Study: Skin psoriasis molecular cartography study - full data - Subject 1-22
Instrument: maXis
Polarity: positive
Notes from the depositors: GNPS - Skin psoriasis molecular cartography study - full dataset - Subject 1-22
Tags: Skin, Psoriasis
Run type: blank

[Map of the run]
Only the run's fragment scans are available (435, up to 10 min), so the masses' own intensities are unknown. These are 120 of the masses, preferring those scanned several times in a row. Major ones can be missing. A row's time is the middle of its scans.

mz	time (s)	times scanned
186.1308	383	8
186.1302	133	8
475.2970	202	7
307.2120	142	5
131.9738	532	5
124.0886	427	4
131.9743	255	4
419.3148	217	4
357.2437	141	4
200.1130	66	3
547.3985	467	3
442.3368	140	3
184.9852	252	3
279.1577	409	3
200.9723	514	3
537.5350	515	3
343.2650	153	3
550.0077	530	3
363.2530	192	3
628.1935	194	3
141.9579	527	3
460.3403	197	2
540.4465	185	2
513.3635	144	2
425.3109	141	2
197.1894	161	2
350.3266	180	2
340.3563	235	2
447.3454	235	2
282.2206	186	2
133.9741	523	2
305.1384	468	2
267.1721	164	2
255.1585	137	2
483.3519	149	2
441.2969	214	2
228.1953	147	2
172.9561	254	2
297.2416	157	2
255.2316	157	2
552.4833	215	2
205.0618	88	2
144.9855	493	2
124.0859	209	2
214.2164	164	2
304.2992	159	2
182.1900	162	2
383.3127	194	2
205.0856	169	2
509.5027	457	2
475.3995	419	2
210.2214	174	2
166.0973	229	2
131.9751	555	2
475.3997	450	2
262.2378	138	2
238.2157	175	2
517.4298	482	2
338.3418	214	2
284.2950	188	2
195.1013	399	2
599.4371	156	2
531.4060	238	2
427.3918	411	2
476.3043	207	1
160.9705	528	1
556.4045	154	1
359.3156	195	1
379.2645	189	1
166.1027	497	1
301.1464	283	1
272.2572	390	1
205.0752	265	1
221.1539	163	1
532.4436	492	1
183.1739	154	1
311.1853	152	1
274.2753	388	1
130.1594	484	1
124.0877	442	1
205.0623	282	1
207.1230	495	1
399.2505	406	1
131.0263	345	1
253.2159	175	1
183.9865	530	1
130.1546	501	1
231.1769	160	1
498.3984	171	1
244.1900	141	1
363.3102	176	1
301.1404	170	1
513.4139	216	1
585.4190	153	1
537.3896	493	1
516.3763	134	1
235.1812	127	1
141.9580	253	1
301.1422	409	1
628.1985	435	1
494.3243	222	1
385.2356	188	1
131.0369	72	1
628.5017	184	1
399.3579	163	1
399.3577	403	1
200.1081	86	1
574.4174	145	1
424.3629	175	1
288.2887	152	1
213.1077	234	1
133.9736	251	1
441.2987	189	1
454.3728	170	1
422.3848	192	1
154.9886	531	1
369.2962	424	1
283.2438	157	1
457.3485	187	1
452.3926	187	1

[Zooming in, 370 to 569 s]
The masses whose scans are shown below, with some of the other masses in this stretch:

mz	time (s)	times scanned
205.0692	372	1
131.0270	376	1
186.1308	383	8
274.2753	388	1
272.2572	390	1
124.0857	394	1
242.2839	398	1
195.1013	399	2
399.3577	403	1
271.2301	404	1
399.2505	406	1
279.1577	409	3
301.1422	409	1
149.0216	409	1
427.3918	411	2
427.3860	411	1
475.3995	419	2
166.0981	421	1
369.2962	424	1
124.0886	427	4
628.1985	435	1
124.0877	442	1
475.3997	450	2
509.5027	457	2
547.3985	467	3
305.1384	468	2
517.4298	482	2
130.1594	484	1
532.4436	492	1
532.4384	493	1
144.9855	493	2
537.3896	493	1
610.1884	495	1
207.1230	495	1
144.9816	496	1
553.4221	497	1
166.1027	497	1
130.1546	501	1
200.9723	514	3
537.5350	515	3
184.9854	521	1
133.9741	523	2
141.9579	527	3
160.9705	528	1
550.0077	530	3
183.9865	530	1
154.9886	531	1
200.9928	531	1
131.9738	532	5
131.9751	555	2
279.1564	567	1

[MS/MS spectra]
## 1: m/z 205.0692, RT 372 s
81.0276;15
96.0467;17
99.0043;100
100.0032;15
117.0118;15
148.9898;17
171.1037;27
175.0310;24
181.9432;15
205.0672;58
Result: Unknown.

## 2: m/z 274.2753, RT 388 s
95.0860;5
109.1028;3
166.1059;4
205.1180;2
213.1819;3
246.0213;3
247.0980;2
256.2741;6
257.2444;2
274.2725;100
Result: No annotation.

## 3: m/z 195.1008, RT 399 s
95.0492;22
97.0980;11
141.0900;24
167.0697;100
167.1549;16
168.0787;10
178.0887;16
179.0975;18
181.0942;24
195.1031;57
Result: Tentatively Butyl paraben, CCCCOC(=O)c1ccc(O)cc1 (C11H14O3, [M+H]+).
Ranked candidates for C11H14O3 [M+H]+: Butyl paraben, CCCCOC(=O)c1ccc(O)cc1: 0.61; not listed: 0.39
Peak formulas, by exact mass: 95.0492 = C6H7O+ loss of C5H8O2; 141.0900 = C8H13O2+ loss of C3H2O; 167.0697 = C9H11O3+ loss of C2H4; 168.0787 = C9H12O3+•; 195.1031 = precursor

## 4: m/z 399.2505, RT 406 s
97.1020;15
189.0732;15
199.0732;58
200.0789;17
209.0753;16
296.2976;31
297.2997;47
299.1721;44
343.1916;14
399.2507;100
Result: By mass alone: 97.1020 C7H13+.

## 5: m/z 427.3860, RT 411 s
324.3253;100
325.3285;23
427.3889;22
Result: [M+H]+ of C25H50N2O3; a weak lead is carboxymethyl-dimethyl-[3-(octadecanoylamino)propyl]azanium, CCCCCCCCCCCCCCCCCC(=O)NCCC[N+](C)(C)CC(=O)[O-] or something close to it. A better scan would help confirm this.
Peak formulas, by exact mass: 324.3253 = C21H42NO+ loss of C4H9NO2; 427.3889 = precursor

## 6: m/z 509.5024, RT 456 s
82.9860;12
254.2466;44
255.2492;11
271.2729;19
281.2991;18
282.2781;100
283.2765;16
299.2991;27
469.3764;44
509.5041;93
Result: Ion formula probably C32H65N2O2+.
Ranked candidates for C32H64N2O2 [M+H]+: N-[2-(tetradecanoylamino)ethyl]hexadecanamide, CCCCCCCCCCCCCCCC(=O)NCCNC(=O)CCCCCCCCCCCCC: 0.15; N-[4-(tetradecanoylamino)butyl]tetradecanamide, CCCCCCCCCCCCCC(=O)NCCCCNC(=O)CCCCCCCCCCCCC: 0.08; not listed: 0.77
Peak formulas, by exact mass: 254.2466 = C16H32NO+; 271.2729 = C16H35N2O+; 282.2781 = C18H36NO+; 509.5041 = precursor

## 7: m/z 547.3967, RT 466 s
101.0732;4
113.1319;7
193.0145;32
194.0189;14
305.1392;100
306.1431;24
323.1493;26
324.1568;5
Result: Likely formula C33H54O6 ([M+H]+, ion C33H55O6+).
Peak formulas, by exact mass: 113.1319 = C8H17+; 305.1392 = C17H21O5+; 323.1493 = C17H23O6+

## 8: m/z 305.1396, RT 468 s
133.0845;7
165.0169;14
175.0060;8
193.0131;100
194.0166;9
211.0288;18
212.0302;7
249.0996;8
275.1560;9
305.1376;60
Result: Ion formula C17H21O5+; adduct and structure open. May be an in-source fragment.
Peak formulas, by exact mass: 165.0169 = C8H5O4+ loss of C9H16O; 193.0131 = C9H5O5+ loss of C8H16; 305.1376 = precursor

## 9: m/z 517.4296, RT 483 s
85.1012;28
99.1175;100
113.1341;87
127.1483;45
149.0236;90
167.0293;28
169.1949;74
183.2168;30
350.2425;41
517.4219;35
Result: By mass alone: 169.1949 C12H25+, 127.1483 C9H19+, 99.1175 C7H15+, 85.1012 C6H13+.

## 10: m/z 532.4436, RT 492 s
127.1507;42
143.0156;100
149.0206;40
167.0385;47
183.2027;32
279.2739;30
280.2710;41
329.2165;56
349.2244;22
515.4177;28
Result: Losses from the precursor: NH3 to 515.4177.

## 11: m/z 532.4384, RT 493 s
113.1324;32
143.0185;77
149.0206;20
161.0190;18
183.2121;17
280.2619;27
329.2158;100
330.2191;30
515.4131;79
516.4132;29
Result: Losses from the precursor: NH3 to 515.4131. By mass alone: 113.1324 C8H17+.

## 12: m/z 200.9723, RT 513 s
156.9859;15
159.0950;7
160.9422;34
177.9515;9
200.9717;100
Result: Ion formula probably C9H3ClNaO2+. A better scan would help confirm this.

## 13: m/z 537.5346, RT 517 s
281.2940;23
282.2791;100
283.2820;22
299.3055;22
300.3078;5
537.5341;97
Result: Likely formula C34H68N2O2 ([M+H]+, ion C34H69N2O2+).
Ranked candidates for C34H68N2O2 [M+H]+: N-[2-(hexadecanoylamino)ethyl]hexadecanamide, CCCCCCCCCCCCCCCC(=O)NCCNC(=O)CCCCCCCCCCCCCCC: 0.56; not listed: 0.44
Peak formulas, by exact mass: 281.2940 = C18H37N2+; 282.2791 = C18H36NO+; 299.3055 = C18H39N2O+; 537.5341 = precursor

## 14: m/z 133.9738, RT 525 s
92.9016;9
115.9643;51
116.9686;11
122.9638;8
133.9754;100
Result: Reads as inorganic or metal-containing ion.

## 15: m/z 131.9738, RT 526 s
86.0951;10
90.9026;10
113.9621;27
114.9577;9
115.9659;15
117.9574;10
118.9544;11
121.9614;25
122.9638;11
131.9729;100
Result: Reads as inorganic or metal-containing ion. A better scan would help confirm this.

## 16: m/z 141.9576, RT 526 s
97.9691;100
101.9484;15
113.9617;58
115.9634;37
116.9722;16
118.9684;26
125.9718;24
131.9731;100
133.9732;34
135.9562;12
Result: Reads as inorganic or metal-containing ion.

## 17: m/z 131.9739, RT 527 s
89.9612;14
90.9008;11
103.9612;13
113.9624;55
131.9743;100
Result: Reads as inorganic or metal-containing ion. A better scan would help confirm this.

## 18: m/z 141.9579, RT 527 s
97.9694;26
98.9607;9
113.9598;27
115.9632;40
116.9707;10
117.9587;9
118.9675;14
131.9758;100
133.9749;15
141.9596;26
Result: Reads as inorganic or metal-containing ion.

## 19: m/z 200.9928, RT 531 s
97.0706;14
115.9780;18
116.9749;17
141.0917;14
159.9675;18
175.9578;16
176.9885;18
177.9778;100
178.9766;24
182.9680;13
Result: Unassigned.

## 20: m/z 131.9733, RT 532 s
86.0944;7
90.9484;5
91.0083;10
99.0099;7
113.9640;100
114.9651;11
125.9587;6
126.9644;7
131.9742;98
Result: Reads as inorganic or metal-containing ion.

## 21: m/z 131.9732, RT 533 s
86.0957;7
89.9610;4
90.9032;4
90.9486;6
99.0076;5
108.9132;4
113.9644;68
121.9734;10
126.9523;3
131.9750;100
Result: Reads as inorganic or metal-containing ion.

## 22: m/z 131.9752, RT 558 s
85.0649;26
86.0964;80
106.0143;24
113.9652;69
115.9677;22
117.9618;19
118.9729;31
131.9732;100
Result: Losses from the precursor: H2O to 113.9652.

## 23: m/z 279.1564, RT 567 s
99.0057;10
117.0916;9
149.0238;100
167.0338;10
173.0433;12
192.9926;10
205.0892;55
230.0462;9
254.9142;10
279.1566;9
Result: Ion formula probably C16H23O4+. The call may need more than this one scan.
Peak formulas, by exact mass: 117.0916 = C6H13O2+ loss of C10H10O2; 149.0238 = C8H5O3+ loss of C8H18O; 167.0338 = C8H7O4+ loss of C8H16; 279.1566 = precursor

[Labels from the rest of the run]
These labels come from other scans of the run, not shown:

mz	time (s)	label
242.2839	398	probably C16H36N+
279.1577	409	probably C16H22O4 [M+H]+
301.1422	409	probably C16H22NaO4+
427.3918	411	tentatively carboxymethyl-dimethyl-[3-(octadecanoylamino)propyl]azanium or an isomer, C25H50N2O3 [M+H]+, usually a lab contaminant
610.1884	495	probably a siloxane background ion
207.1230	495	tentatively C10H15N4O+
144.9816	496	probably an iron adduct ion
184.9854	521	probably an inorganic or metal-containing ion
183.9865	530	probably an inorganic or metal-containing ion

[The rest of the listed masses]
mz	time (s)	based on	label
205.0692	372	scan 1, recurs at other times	unassigned (perhaps background, or a peak's tail)
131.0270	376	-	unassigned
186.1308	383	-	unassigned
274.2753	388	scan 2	unassigned
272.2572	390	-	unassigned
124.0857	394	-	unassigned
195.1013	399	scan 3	tentatively Butyl paraben, C11H14O3 [M+H]+
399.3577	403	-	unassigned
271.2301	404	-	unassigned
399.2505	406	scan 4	unassigned
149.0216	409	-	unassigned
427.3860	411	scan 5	tentatively carboxymethyl-dimethyl-[3-(octadecanoylamino)propyl]azanium or an isomer, C25H50N2O3 [M+H]+, usually a lab contaminant
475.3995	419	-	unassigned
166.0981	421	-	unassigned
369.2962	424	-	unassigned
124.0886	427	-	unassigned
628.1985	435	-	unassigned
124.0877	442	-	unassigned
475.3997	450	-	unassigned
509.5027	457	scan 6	tentatively C32H65N2O2+
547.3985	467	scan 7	probably C33H54O6 [M+H]+
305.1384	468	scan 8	probably C17H21O5+
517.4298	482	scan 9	unassigned
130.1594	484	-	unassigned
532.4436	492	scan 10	unassigned
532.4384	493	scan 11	unassigned
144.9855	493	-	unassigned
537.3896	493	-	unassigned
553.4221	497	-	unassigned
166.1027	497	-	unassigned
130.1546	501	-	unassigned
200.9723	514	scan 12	tentatively C9H3ClNaO2+
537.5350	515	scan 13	probably C34H68N2O2 [M+H]+
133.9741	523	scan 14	probably an inorganic or metal-containing ion
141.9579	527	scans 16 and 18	probably an inorganic or metal-containing ion
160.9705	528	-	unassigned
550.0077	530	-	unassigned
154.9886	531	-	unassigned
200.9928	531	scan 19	unassigned
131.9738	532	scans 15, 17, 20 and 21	probably an inorganic or metal-containing ion
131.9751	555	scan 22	unassigned
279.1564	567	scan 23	tentatively C16H23O4+